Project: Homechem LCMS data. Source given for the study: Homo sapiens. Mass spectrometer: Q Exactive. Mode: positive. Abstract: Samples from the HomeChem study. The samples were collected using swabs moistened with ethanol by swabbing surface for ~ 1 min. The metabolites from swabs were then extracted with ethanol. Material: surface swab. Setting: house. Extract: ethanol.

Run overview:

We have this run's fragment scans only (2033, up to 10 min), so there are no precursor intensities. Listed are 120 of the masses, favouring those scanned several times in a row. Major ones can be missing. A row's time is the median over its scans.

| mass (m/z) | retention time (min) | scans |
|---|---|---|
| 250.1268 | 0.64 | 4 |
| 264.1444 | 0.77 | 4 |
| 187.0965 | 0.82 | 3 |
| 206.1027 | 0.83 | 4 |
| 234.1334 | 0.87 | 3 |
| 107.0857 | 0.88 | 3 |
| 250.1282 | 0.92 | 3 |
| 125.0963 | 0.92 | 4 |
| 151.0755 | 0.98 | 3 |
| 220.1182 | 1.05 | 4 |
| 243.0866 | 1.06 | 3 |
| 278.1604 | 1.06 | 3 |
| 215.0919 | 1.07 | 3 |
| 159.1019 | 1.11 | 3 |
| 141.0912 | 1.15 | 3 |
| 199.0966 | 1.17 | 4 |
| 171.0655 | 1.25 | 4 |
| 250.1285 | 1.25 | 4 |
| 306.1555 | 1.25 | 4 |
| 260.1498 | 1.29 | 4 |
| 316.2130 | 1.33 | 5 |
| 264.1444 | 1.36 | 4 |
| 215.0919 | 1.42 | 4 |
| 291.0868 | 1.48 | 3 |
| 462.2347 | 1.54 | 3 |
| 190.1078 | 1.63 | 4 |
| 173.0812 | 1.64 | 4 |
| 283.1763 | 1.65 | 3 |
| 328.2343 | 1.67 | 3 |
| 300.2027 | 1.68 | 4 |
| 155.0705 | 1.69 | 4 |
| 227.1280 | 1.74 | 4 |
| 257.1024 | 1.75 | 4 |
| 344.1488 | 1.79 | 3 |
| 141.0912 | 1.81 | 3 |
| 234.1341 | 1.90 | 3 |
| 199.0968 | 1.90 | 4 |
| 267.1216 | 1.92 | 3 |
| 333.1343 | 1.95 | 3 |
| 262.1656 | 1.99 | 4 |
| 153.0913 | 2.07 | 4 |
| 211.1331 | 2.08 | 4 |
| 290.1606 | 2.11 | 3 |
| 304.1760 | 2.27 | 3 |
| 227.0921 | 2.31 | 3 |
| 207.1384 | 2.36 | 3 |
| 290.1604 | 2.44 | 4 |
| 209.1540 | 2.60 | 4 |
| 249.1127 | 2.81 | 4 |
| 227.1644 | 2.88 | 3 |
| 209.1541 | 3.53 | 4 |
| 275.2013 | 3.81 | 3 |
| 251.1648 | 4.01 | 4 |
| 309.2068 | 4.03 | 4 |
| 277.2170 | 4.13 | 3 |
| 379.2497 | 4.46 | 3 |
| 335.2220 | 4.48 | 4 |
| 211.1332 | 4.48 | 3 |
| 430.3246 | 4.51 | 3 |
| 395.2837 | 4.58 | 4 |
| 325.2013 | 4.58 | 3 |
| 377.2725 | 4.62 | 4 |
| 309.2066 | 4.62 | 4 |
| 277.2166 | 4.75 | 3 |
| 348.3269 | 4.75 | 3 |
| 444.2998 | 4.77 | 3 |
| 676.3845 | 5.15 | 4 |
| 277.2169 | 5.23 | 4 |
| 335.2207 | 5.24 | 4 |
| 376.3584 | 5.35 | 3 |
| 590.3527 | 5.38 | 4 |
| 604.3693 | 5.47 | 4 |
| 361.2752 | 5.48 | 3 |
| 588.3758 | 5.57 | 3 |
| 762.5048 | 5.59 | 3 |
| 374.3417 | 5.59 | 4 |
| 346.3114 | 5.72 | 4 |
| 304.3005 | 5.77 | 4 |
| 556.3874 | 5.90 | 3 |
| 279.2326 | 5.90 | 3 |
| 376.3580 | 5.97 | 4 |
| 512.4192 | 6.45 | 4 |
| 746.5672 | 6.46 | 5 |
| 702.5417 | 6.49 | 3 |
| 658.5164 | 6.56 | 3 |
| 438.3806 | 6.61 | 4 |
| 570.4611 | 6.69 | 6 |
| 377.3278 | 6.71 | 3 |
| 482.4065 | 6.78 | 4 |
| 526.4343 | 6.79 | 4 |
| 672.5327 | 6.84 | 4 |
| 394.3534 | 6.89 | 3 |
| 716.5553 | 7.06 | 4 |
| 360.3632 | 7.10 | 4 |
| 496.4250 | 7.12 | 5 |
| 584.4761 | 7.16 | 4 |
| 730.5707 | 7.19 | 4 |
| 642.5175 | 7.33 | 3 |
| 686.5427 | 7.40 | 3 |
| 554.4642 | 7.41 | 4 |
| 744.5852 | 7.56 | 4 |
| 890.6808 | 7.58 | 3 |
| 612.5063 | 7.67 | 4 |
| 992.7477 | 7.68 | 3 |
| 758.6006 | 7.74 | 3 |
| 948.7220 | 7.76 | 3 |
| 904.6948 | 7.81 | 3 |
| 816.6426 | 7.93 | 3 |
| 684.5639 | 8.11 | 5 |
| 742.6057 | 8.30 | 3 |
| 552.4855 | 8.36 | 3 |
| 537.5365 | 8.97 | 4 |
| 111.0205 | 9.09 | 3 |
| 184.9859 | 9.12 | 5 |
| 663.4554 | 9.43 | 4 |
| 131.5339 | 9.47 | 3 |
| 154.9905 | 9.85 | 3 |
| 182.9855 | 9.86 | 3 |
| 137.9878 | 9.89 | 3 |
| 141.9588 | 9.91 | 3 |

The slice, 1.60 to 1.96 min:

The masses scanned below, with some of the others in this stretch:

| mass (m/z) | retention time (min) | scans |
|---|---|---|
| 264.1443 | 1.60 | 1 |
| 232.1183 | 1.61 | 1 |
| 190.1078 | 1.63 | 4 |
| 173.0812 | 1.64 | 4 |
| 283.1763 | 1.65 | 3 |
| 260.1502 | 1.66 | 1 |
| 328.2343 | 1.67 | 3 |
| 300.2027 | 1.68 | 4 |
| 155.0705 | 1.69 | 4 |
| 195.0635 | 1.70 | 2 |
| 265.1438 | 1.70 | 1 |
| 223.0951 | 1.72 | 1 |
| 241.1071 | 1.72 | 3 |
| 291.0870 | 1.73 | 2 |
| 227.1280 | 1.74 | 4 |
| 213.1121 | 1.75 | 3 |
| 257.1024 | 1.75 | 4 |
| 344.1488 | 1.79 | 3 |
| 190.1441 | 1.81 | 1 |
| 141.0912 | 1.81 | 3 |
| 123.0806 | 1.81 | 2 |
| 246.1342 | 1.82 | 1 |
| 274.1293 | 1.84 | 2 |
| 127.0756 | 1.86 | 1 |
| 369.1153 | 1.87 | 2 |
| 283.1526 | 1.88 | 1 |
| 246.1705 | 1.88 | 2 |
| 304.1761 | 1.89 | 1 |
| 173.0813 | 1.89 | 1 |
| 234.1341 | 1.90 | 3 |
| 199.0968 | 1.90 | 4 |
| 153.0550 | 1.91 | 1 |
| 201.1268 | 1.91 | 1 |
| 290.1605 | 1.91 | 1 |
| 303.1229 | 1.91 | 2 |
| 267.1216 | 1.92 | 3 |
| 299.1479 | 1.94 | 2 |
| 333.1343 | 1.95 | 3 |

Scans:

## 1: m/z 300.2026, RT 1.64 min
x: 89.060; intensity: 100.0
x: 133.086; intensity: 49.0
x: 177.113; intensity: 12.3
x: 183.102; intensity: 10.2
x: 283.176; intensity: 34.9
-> [M+NH4]+ of C12H26O7: Hexaethylene glycol, OCCOCCOCCOCCOCCOCCO. Confidence 0.94. Likely class: Organooxygen compounds.
Candidates for C12H26O7 [M+NH4]+, with the chance of each:
- 94% Hexaethylene glycol, OCCOCCOCCOCCOCCOCCO
- 6% not listed
Assigned peaks:
- m/z 89.060 C4H9O2+ (piece *CCOCCO)
- m/z 133.086 C6H13O3+ (piece *CCOCCOCCO)
- m/z 183.102 C10H15O3+
- m/z 283.176 C12H27O7+ (loss of NH3)

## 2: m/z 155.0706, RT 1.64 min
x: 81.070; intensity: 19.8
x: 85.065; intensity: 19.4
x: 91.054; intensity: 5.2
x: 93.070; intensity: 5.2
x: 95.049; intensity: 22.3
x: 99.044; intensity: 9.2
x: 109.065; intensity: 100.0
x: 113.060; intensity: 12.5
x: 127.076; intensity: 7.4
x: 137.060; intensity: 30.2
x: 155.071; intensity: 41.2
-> The ion is C8H11O3+. Confidence 0.99.
Assigned peaks:
- m/z 81.070 C6H9+ (loss of C2H2O3)
- m/z 85.065 C5H9O+ (loss of C3H2O2)
- m/z 91.054 C7H7+ (loss of CH2O2 + H2O)
- m/z 93.070 C7H9+ (loss of CH2O3)
- m/z 95.049 C6H7O+ (loss of C2H4O2)
- m/z 99.044 C5H7O2+ (loss of C3H4O)
- m/z 109.065 C7H9O+ (loss of CH2O2)
- m/z 113.060 C6H9O2+ (loss of C2H2O)
- m/z 127.076 C7H11O2+ (loss of CO)
- m/z 137.060 C8H9O2+ (loss of H2O)
- m/z 155.071 C8H11O3+ precursor

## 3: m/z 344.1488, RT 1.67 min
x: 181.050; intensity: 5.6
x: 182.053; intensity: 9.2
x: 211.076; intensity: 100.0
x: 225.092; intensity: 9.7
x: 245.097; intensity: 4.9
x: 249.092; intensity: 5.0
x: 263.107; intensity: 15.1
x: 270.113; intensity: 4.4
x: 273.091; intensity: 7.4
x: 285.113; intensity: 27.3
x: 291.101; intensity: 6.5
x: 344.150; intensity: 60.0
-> Ion formula probably C19H22NO5+. Confidence 0.84.
Assigned peaks:
- m/z 181.050 C9H9O4+
- m/z 211.076 C14H11O2+
- m/z 225.092 C15H13O2+
- m/z 245.097 C18H13O+
- m/z 249.092 C17H13O2+
- m/z 263.107 C18H15O2+
- m/z 270.113 C16H16NO3+ (loss of C3H6O2)
- m/z 273.091 C19H13O2+
- m/z 285.113 C17H17O4+ (loss of C2H5NO)
- m/z 344.150 C19H22NO5+ precursor

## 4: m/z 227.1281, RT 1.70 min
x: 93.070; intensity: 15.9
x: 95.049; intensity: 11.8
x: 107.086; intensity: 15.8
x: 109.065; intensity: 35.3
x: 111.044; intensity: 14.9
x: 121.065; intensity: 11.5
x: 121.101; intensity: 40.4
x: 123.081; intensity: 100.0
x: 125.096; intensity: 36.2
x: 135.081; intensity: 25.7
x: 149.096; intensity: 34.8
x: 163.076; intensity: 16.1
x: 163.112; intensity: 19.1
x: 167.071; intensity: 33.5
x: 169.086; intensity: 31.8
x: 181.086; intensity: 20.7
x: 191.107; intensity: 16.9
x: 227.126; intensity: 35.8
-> The ion is C12H19O4+. Confidence 1.00.
Assigned peaks:
- m/z 93.070 C7H9+
- m/z 95.049 C6H7O+
- m/z 107.086 C8H11+
- m/z 109.065 C7H9O+
- m/z 111.044 C6H7O2+
- m/z 121.065 C8H9O+
- m/z 125.096 C8H13O+
- m/z 135.081 C9H11O+ (loss of C3H8O3)
- m/z 149.096 C10H13O+ (loss of C2H6O3)
- m/z 163.076 C10H11O2+
- m/z 163.112 C11H15O+ (loss of CH2O2 + H2O)
- m/z 167.071 C9H11O3+ (loss of C3H8O)
- m/z 169.086 C9H13O3+ (loss of C3H6O)
- m/z 181.086 C10H13O3+ (loss of C2H6O)
- m/z 191.107 C12H15O2+ (loss of 2 H2O)
- m/z 227.126 C12H19O4+ precursor

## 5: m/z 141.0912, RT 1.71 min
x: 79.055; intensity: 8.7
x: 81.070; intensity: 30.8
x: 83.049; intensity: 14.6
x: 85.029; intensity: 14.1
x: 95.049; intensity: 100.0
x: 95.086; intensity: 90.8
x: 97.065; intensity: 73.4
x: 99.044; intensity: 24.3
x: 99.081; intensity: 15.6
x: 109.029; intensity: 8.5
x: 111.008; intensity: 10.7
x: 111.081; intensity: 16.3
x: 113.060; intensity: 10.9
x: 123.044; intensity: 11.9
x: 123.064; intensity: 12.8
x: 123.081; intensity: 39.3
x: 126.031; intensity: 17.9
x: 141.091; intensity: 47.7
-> The ion is C8H13O2+. Confidence 1.00.
Assigned peaks:
- m/z 79.055 C6H7+ (loss of C2H6O2)
- m/z 81.070 C6H9+ (loss of C2H4O2)
- m/z 83.049 C5H7O+ (loss of C3H6O)
- m/z 85.029 C4H5O2+ (loss of C4H8)
- m/z 95.049 C6H7O+ (loss of C2H6O)
- m/z 95.086 C7H11+ (loss of CH2O2)
- m/z 97.065 C6H9O+ (loss of C2H4O)
- m/z 99.044 C5H7O2+ (loss of C3H6)
- m/z 99.081 C6H11O+ (loss of C2H2O)
- m/z 111.081 C7H11O+ (loss of CH2O)
- m/z 113.060 C6H9O2+ (loss of C2H4)
- m/z 141.091 C8H13O2+ precursor

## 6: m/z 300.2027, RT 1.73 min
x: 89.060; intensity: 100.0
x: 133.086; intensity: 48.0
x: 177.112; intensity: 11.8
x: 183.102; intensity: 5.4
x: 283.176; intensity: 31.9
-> [M+NH4]+ of C12H26O7: Hexaethylene glycol, OCCOCCOCCOCCOCCOCCO. Confidence 0.95. Likely class: Organooxygen compounds.
Candidates for C12H26O7 [M+NH4]+, with the chance of each:
- 95% Hexaethylene glycol, OCCOCCOCCOCCOCCOCCO
- 5% not listed
Assigned peaks:
- m/z 89.060 C4H9O2+ (piece *CCOCCO)
- m/z 133.086 C6H13O3+ (piece *CCOCCOCCO)
- m/z 183.102 C10H15O3+
- m/z 283.176 C12H27O7+ (loss of NH3)

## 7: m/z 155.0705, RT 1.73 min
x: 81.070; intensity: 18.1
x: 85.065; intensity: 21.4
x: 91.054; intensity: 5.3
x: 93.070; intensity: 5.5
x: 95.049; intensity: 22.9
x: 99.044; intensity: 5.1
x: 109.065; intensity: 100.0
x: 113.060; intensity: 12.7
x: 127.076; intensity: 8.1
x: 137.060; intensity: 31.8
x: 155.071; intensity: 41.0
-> The ion is C8H11O3+. Confidence 0.99.
Assigned peaks:
- m/z 81.070 C6H9+ (loss of C2H2O3)
- m/z 85.065 C5H9O+ (loss of C3H2O2)
- m/z 91.054 C7H7+ (loss of CH2O2 + H2O)
- m/z 93.070 C7H9+ (loss of CH2O3)
- m/z 95.049 C6H7O+ (loss of C2H4O2)
- m/z 99.044 C5H7O2+ (loss of C3H4O)
- m/z 109.065 C7H9O+ (loss of CH2O2)
- m/z 113.060 C6H9O2+ (loss of C2H2O)
- m/z 127.076 C7H11O2+ (loss of CO)
- m/z 137.060 C8H9O2+ (loss of H2O)
- m/z 155.071 C8H11O3+ precursor

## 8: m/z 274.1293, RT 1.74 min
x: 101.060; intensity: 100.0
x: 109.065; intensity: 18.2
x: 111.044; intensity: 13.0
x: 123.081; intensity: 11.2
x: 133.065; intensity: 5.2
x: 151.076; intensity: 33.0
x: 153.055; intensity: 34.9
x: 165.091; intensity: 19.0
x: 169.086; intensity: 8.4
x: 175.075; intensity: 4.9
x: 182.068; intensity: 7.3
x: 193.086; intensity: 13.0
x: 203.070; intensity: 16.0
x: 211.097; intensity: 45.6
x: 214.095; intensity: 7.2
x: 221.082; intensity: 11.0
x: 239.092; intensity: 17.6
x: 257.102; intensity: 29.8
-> Ion C12H20NO6+, likely [M+NH4]+ of C12H16O6; structure open. Confidence 0.96.
Assigned peaks:
- m/z 101.060 C5H9O2+
- m/z 109.065 C7H9O+
- m/z 111.044 C6H7O2+
- m/z 133.065 C9H9O+
- m/z 151.076 C9H11O2+
- m/z 153.055 C8H9O3+
- m/z 165.091 C10H13O2+
- m/z 169.086 C9H13O3+
- m/z 193.086 C11H13O3+
- m/z 203.070 C12H11O3+
- m/z 211.097 C11H15O4+ (loss of CH5NO2)
- m/z 221.082 C12H13O4+ (loss of 2 H2O + NH3)
- m/z 239.092 C12H15O5+ (loss of H2O + NH3)
- m/z 257.102 C12H17O6+ (loss of NH3)

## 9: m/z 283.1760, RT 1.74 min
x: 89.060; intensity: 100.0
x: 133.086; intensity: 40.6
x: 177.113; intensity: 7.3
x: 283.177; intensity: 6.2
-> Appears at about the same time as scan 1, and together they fit one molecule, C12H26O7, as [M+NH4]+ there and [M+H]+ here. [M+H]+, C12H26O7, OCCOCCOCCOCCOCCOCCO, Hexaethylene glycol [level 2]. Belongs to Organic oxygen compounds / Organooxygen compounds.
Assigned peaks:
- m/z 89.060 C4H9O2+ (piece *CCOCCO)
- m/z 133.086 C6H13O3+ (piece *CCOCCOCCO)
- m/z 177.113 C8H17O4+ (piece *CCOCCOCCOCCO)
- m/z 283.177 C12H27O7+ precursor

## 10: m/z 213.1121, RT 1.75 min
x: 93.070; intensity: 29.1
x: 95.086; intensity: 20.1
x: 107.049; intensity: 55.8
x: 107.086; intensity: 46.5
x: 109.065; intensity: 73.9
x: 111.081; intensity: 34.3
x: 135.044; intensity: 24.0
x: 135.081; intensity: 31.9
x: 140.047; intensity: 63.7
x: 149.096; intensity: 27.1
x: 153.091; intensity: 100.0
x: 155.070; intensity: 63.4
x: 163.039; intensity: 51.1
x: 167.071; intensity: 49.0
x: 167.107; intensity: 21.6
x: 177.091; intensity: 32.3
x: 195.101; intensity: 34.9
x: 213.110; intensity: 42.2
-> Ion formula probably C11H17O4+. A better scan would help confirm this. Confidence 0.53.
Assigned peaks:
- m/z 93.070 C7H9+
- m/z 95.086 C7H11+
- m/z 107.049 C7H7O+
- m/z 107.086 C8H11+
- m/z 109.065 C7H9O+
- m/z 111.081 C7H11O+
- m/z 135.044 C8H7O2+
- m/z 135.081 C9H11O+ (loss of C2H6O3)
- m/z 140.047 C7H8O3+•
- m/z 149.096 C10H13O+ (loss of CH2O2 + H2O)
- m/z 153.091 C9H13O2+ (loss of C2H4O2)
- m/z 155.070 C8H11O3+ (loss of C3H6O)
- m/z 167.071 C9H11O3+ (loss of C2H6O)
- m/z 167.107 C10H15O2+ (loss of CH2O2)
- m/z 177.091 C11H13O2+ (loss of 2 H2O)
- m/z 195.101 C11H15O3+ (loss of H2O)
- m/z 213.110 C11H17O4+ precursor

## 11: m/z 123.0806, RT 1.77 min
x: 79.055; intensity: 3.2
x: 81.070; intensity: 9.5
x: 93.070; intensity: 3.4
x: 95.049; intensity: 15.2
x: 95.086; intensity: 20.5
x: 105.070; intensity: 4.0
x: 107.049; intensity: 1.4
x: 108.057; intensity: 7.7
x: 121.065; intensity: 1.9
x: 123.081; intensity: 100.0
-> The ion is C8H11O+. Confidence 1.00.
Assigned peaks:
- m/z 79.055 C6H7+ (loss of C2H4O)
- m/z 81.070 C6H9+ (loss of C2H2O)
- m/z 93.070 C7H9+ (loss of CH2O)
- m/z 95.049 C6H7O+ (loss of C2H4)
- m/z 95.086 C7H11+ (loss of CO)
- m/z 105.070 C8H9+ (loss of H2O)
- m/z 107.049 C7H7O+ (loss of CH4)
- m/z 108.057 C7H8O+•

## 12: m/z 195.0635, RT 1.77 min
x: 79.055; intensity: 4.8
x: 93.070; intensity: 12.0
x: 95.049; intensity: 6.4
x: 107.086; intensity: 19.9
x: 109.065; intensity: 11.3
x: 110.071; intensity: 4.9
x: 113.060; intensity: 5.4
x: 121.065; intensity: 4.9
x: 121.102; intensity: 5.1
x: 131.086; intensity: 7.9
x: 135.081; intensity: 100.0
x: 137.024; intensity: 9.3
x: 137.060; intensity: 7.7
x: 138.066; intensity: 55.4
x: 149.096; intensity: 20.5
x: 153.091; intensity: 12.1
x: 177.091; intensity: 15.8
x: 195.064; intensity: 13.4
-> Ion formula probably C8H12NaO4+.

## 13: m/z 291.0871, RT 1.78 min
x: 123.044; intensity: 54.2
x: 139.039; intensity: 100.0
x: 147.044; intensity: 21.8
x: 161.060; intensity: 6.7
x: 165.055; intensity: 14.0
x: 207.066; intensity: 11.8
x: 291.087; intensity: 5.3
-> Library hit: epicatechin; C15H14O6; [M+H]+; Oc1cc(O)c2c(c1)OC(c1ccc(O)c(O)c1)C(O)C2. The isomer 3`,4,4`,5,7-Pentahydroxyflavan (Oc1cc(O)c2c(c1)OC(c1ccc(O)c(O)c1)CC2O) fits about as well. (Phenylpropanoids and polyketides > Flavonoids).
Assigned peaks:
- m/z 123.044 C7H7O2+
- m/z 139.039 C7H7O3+
- m/z 147.044 C9H7O2+
- m/z 161.060 C10H9O2+
- m/z 165.055 C9H9O3+
- m/z 207.066 C11H11O4+ (loss of C4H4O2)
- m/z 291.087 C15H15O6+ precursor

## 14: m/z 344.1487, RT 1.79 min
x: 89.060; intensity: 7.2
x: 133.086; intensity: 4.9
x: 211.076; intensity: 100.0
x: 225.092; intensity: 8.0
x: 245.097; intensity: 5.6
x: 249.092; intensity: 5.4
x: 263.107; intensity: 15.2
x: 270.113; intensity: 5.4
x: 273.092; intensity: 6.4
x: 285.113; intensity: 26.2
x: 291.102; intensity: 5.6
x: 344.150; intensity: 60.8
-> Ion formula probably C19H22NO5+. Confidence 0.84.
Assigned peaks:
- m/z 211.076 C14H11O2+
- m/z 225.092 C15H13O2+
- m/z 245.097 C18H13O+
- m/z 249.092 C17H13O2+
- m/z 263.107 C18H15O2+
- m/z 270.113 C16H16NO3+ (loss of C3H6O2)
- m/z 273.092 C19H13O2+
- m/z 285.113 C17H17O4+ (loss of C2H5NO)
- m/z 291.102 C19H15O3+ (loss of 2 H2O + NH3)
- m/z 344.150 C19H22NO5+ precursor

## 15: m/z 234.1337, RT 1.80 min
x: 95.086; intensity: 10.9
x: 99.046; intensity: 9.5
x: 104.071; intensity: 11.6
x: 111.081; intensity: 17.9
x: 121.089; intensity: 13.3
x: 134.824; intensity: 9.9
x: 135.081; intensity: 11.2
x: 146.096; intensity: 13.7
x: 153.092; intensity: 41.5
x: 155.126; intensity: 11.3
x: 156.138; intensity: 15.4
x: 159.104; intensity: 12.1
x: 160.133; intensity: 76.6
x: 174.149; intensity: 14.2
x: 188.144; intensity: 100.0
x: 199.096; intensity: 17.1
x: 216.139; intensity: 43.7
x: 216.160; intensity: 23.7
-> Ion formula probably C10H20NO5+. A better scan would help confirm this. Confidence 0.86.
Assigned peaks:
- m/z 95.086 C7H11+
- m/z 111.081 C7H11O+
- m/z 135.081 C9H11O+
- m/z 153.092 C9H13O2+
- m/z 156.138 C9H18NO+ (loss of CH2O4)
- m/z 160.133 C8H18NO2+ (loss of C2H2O3)
- m/z 199.096 C10H15O4+ (loss of H2O + NH3)

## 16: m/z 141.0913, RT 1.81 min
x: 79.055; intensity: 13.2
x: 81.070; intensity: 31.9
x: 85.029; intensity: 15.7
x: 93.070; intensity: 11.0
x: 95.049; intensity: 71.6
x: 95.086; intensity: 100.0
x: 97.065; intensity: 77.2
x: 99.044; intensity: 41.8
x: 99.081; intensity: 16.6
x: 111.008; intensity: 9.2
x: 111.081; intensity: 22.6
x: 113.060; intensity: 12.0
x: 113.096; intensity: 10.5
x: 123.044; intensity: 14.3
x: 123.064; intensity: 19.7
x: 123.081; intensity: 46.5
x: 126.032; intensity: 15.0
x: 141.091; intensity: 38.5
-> The ion is C8H13O2+. Confidence 1.00.
Assigned peaks:
- m/z 79.055 C6H7+ (loss of C2H6O2)
- m/z 81.070 C6H9+ (loss of C2H4O2)
- m/z 85.029 C4H5O2+ (loss of C4H8)
- m/z 93.070 C7H9+ (loss of CH4O2)
- m/z 95.049 C6H7O+ (loss of C2H6O)
- m/z 95.086 C7H11+ (loss of CH2O2)
- m/z 97.065 C6H9O+ (loss of C2H4O)
- m/z 99.044 C5H7O2+ (loss of C3H6)
- m/z 99.081 C6H11O+ (loss of C2H2O)
- m/z 111.081 C7H11O+ (loss of CH2O)
- m/z 113.060 C6H9O2+ (loss of C2H4)
- m/z 113.096 C7H13O+ (loss of CO)
- m/z 141.091 C8H13O2+ precursor

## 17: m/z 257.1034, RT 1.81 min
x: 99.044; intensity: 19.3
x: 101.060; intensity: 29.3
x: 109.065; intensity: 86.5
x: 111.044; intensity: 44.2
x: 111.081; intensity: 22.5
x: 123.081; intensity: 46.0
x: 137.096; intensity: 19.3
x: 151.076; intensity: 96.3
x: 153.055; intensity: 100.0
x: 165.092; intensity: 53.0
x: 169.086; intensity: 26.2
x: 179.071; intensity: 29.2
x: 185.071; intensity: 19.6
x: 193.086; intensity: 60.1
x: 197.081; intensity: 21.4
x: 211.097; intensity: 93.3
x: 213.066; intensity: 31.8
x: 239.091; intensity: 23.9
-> The ion is C12H17O6+. Confidence 1.00.
Assigned peaks:
- m/z 99.044 C5H7O2+
- m/z 101.060 C5H9O2+
- m/z 109.065 C7H9O+
- m/z 111.044 C6H7O2+
- m/z 111.081 C7H11O+
- m/z 137.096 C9H13O+
- m/z 151.076 C9H11O2+
- m/z 153.055 C8H9O3+
- m/z 165.092 C10H13O2+ (loss of C2H4O4)
- m/z 169.086 C9H13O3+ (loss of C3H4O3)
- m/z 179.071 C10H11O3+ (loss of C2H6O3)
- m/z 193.086 C11H13O3+ (loss of CH2O2 + H2O)
- m/z 197.081 C10H13O4+ (loss of C2H4O2)
- m/z 211.097 C11H15O4+ (loss of CH2O2)

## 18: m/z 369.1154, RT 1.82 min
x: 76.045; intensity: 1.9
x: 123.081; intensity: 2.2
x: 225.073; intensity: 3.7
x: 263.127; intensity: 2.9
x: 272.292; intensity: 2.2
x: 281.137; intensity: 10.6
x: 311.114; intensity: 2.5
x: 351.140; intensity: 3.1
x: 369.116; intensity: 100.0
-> Ion formula probably C15H22NaO9+. A better scan would help confirm this. Confidence 0.76.
Assigned peaks:
- m/z 225.073 C9H14NaO5+
- m/z 263.127 C13H20NaO4+
- m/z 281.137 C13H22NaO5+ (loss of C2O4)
- m/z 369.116 C15H22NaO9+ precursor

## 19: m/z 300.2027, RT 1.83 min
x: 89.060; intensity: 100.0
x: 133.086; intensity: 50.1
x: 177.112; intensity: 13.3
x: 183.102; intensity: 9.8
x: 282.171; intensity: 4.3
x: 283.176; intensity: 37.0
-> [M+NH4]+ of C12H26O7: Hexaethylene glycol, OCCOCCOCCOCCOCCOCCO. Confidence 0.94. Likely class: Organooxygen compounds.
Candidates for C12H26O7 [M+NH4]+, with the chance of each:
- 94% Hexaethylene glycol, OCCOCCOCCOCCOCCOCCO
- 6% not listed
Assigned peaks:
- m/z 89.060 C4H9O2+ (piece *CCOCCO)
- m/z 133.086 C6H13O3+ (piece *CCOCCOCCO)
- m/z 183.102 C10H15O3+
- m/z 283.176 C12H27O7+ (loss of NH3)

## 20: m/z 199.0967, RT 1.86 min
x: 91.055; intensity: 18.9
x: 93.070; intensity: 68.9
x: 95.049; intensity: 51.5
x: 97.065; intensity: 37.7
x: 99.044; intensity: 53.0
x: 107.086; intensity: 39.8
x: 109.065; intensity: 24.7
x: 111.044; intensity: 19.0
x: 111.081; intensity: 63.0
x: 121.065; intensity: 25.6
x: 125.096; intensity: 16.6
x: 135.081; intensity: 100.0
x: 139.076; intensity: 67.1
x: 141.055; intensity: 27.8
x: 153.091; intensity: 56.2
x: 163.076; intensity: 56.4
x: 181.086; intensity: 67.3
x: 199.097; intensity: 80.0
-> The ion is C10H15O4+. Confidence 1.00.
Assigned peaks:
- m/z 91.055 C7H7+
- m/z 93.070 C7H9+
- m/z 95.049 C6H7O+
- m/z 97.065 C6H9O+
- m/z 99.044 C5H7O2+
- m/z 107.086 C8H11+ (loss of C2H4O4)
- m/z 109.065 C7H9O+ (loss of C3H6O3)
- m/z 111.044 C6H7O2+ (loss of C4H8O2)
- m/z 111.081 C7H11O+ (loss of C3H4O3)
- m/z 121.065 C8H9O+ (loss of C2H6O3)
- m/z 125.096 C8H13O+ (loss of C2H2O3)
- m/z 135.081 C9H11O+ (loss of CH2O2 + H2O)
- m/z 139.076 C8H11O2+ (loss of C2H4O2)
- m/z 141.055 C7H9O3+ (loss of C3H6O)
- m/z 153.091 C9H13O2+ (loss of CH2O2)
- m/z 163.076 C10H11O2+ (loss of 2 H2O)
- m/z 181.086 C10H13O3+ (loss of H2O)
- m/z 199.097 C10H15O4+ precursor

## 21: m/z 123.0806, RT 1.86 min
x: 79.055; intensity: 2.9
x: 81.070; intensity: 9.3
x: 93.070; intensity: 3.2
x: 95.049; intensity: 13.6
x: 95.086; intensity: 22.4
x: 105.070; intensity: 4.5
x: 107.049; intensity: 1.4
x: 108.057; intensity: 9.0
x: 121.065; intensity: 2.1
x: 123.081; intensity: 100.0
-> The ion is C8H11O+. May be an in-source fragment. Confidence 1.00.
Assigned peaks:
- m/z 79.055 C6H7+ (loss of C2H4O)
- m/z 81.070 C6H9+ (loss of C2H2O)
- m/z 93.070 C7H9+ (loss of CH2O)
- m/z 95.049 C6H7O+ (loss of C2H4)
- m/z 95.086 C7H11+ (loss of CO)
- m/z 105.070 C8H9+ (loss of H2O)
- m/z 107.049 C7H7O+ (loss of CH4)
- m/z 108.057 C7H8O+•

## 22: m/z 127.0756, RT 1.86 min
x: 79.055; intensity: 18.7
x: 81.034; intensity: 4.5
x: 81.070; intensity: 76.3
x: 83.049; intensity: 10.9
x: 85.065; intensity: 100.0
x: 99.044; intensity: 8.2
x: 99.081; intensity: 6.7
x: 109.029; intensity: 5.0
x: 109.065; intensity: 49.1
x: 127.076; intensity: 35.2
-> The ion is C7H11O2+. Confidence 1.00.
Assigned peaks:
- m/z 79.055 C6H7+ (loss of CH4O2)
- m/z 81.034 C5H5O+ (loss of C2H6O)
- m/z 81.070 C6H9+ (loss of CH2O2)
- m/z 83.049 C5H7O+ (loss of C2H4O)
- m/z 85.065 C5H9O+ (loss of C2H2O)
- m/z 99.044 C5H7O2+ (loss of C2H4)
- m/z 99.081 C6H11O+ (loss of CO)
- m/z 109.065 C7H9O+ (loss of H2O)
- m/z 127.076 C7H11O2+ precursor

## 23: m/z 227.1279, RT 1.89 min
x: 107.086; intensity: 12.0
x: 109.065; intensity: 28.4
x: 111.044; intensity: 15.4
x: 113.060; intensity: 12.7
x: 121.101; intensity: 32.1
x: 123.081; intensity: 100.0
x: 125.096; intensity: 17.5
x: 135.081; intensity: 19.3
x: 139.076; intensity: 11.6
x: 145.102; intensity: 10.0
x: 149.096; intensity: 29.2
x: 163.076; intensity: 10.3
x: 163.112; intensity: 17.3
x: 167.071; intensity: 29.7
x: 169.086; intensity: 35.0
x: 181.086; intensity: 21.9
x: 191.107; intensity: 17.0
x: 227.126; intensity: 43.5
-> The ion is C12H19O4+. Confidence 1.00.
Assigned peaks:
- m/z 107.086 C8H11+
- m/z 109.065 C7H9O+
- m/z 111.044 C6H7O2+
- m/z 113.060 C6H9O2+
- m/z 125.096 C8H13O+
- m/z 135.081 C9H11O+ (loss of C3H8O3)
- m/z 139.076 C8H11O2+ (loss of C4H8O2)
- m/z 145.102 C11H13+
- m/z 149.096 C10H13O+ (loss of C2H6O3)
- m/z 163.076 C10H11O2+
- m/z 163.112 C11H15O+ (loss of CH2O2 + H2O)
- m/z 167.071 C9H11O3+ (loss of C3H8O)
- m/z 169.086 C9H13O3+ (loss of C3H6O)
- m/z 181.086 C10H13O3+ (loss of C2H6O)
- m/z 191.107 C12H15O2+ (loss of 2 H2O)
- m/z 227.126 C12H19O4+ precursor

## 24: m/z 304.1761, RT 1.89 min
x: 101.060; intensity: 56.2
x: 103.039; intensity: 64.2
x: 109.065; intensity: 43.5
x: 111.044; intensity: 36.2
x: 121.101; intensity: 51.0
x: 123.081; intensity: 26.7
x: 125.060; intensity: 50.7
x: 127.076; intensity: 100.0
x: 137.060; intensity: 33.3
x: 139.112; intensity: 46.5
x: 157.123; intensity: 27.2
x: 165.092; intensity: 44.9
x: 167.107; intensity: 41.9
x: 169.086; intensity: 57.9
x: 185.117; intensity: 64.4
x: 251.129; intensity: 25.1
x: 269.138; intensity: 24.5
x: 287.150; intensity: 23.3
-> The ion is C14H26NO6+. Confidence 1.00.
Assigned peaks:
- m/z 101.060 C5H9O2+
- m/z 103.039 C4H7O3+
- m/z 109.065 C7H9O+
- m/z 111.044 C6H7O2+
- m/z 125.060 C7H9O2+
- m/z 127.076 C7H11O2+
- m/z 137.060 C8H9O2+
- m/z 139.112 C9H15O+
- m/z 157.123 C9H17O2+
- m/z 165.092 C10H13O2+
- m/z 167.107 C10H15O2+
- m/z 169.086 C9H13O3+
- m/z 185.117 C10H17O3+
- m/z 269.138 C14H21O5+ (loss of H2O + NH3)
- m/z 287.150 C14H23O6+ (loss of NH3)

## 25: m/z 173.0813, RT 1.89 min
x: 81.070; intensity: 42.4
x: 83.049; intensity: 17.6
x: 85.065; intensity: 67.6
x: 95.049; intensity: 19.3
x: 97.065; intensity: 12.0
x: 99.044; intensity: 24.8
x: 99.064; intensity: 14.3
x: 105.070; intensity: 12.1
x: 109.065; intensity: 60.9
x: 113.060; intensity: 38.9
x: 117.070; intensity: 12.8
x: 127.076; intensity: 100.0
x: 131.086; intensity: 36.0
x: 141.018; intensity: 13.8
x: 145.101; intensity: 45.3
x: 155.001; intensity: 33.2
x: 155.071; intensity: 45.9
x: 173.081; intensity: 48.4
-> Ion C8H13O4+, likely [M+H]+ of C8H12O4; structure open. Confidence 0.78.
Assigned peaks:
- m/z 81.070 C6H9+ (loss of C2H4O4)
- m/z 83.049 C5H7O+ (loss of C3H6O3)
- m/z 85.065 C5H9O+ (loss of C3H4O3)
- m/z 95.049 C6H7O+ (loss of C2H6O3)
- m/z 97.065 C6H9O+ (loss of C2H4O3)
- m/z 99.044 C5H7O2+ (loss of C3H6O2)
- m/z 109.065 C7H9O+ (loss of CH2O2 + H2O)
- m/z 113.060 C6H9O2+ (loss of C2H4O2)
- m/z 127.076 C7H11O2+ (loss of CH2O2)
- m/z 155.071 C8H11O3+ (loss of H2O)
- m/z 173.081 C8H13O4+ precursor

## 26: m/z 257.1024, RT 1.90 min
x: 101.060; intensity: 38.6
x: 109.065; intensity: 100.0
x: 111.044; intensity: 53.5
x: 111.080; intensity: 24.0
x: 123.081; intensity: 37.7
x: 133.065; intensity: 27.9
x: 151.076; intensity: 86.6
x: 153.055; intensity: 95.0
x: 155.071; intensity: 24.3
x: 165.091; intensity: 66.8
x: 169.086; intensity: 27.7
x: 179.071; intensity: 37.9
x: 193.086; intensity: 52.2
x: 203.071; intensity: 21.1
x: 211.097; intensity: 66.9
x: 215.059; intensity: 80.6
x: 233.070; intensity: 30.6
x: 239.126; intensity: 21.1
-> The ion is C12H17O6+. Confidence 1.00.
Assigned peaks:
- m/z 101.060 C5H9O2+
- m/z 109.065 C7H9O+
- m/z 111.044 C6H7O2+
- m/z 111.080 C7H11O+
- m/z 133.065 C9H9O+
- m/z 151.076 C9H11O2+
- m/z 153.055 C8H9O3+
- m/z 155.071 C8H11O3+
- m/z 165.091 C10H13O2+ (loss of C2H4O4)
- m/z 169.086 C9H13O3+ (loss of C3H4O3)
- m/z 179.071 C10H11O3+ (loss of C2H6O3)
- m/z 193.086 C11H13O3+ (loss of CH2O2 + H2O)
- m/z 203.071 C12H11O3+ (loss of 3 H2O)
- m/z 211.097 C11H15O4+ (loss of CH2O2)

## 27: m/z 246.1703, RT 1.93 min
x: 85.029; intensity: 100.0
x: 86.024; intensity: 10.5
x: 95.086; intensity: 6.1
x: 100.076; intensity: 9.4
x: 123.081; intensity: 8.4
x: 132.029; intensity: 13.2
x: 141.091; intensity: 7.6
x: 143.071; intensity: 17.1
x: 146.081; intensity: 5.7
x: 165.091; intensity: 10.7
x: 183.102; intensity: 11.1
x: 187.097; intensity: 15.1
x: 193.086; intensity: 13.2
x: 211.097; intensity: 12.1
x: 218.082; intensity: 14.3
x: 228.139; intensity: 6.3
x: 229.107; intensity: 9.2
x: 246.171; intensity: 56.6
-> Ion formula probably C12H24NO4+. Confidence 0.86.
Assigned peaks:
- m/z 85.029 C4H5O2+
- m/z 86.024 C3H4NO2+
- m/z 95.086 C7H11+
- m/z 100.076 C5H10NO+
- m/z 132.029 C4H6NO4+
- m/z 141.091 C8H13O2+
- m/z 143.071 C7H11O3+
- m/z 146.081 C6H12NO3+
- m/z 165.091 C10H13O2+
- m/z 183.102 C10H15O3+
- m/z 187.097 C9H15O4+ (loss of C3H9N)
- m/z 246.171 C12H24NO4+ precursor

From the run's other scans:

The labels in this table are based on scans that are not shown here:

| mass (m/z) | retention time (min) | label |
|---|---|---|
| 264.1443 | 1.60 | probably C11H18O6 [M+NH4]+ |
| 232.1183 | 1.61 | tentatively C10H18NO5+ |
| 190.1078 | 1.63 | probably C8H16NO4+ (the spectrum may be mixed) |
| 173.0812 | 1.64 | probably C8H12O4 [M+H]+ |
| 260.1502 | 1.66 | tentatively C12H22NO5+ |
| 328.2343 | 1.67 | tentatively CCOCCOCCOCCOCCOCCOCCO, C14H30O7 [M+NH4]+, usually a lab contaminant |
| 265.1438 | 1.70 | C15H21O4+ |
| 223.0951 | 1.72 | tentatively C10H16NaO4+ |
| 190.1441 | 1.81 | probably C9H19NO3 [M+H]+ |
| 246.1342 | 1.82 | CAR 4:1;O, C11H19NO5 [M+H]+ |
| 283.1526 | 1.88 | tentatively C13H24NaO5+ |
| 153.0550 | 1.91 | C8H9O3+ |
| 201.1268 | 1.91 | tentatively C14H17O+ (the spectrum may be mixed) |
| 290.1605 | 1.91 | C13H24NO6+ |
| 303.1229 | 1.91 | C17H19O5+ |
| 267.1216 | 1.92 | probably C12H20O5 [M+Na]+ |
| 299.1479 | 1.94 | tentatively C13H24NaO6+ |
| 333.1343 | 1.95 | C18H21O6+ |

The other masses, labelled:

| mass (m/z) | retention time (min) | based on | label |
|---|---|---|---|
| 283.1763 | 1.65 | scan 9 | putatively Hexaethylene glycol, C12H26O7 [M+H]+, usually a lab contaminant |
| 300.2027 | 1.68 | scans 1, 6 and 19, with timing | probably [M+NH4]+ of the molecule that gives 283.1763 (putatively Hexaethylene glycol), usually a lab contaminant |
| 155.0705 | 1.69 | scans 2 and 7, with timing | probably [M+H-H2O]+ of the molecule that gives 173.0812 (C8H12O4) |
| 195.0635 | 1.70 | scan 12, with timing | probably [M+Na]+ of the molecule that gives 173.0812 (C8H12O4) |
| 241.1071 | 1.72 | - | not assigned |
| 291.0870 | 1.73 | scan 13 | putatively epicatechin or an isomer, C15H14O6 [M+H]+ |
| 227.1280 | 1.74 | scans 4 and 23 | C12H19O4+ |
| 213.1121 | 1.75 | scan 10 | tentatively C11H17O4+ |
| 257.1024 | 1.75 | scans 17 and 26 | C12H17O6+ |
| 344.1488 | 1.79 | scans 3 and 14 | tentatively C19H22NO5+ |
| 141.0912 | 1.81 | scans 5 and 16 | C8H13O2+ |
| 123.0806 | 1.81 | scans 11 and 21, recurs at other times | C8H11O+ (perhaps background, or a peak's tail) |
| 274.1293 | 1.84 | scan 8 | probably C12H16O6 [M+NH4]+ |
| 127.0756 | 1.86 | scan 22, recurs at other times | C7H11O2+ (perhaps background, or a peak's tail) |
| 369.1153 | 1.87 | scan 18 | tentatively C15H22NaO9+ |
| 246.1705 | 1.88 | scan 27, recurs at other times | tentatively C12H24NO4+ (perhaps background, or a peak's tail) |
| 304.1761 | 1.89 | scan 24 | C14H26NO6+ |
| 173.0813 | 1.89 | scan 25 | probably C8H12O4 [M+H]+ |
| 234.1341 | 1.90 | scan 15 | tentatively C10H20NO5+ |
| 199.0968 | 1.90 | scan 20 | C10H15O4+, in a PEG-type series, so probably a contaminant |

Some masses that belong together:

- At 1.64 min, 3 masses probably come from one molecule, C8H12O4: 173.0812 [M+H]+, 195.0635 [M+Na]+ and 155.0705 [M+H-H2O]+.
- At 1.65 min, 2 masses probably come from one molecule, putatively Hexaethylene glycol (C12H26O7), usually a lab contaminant: 283.1763 [M+H]+ and 300.2027 [M+NH4]+.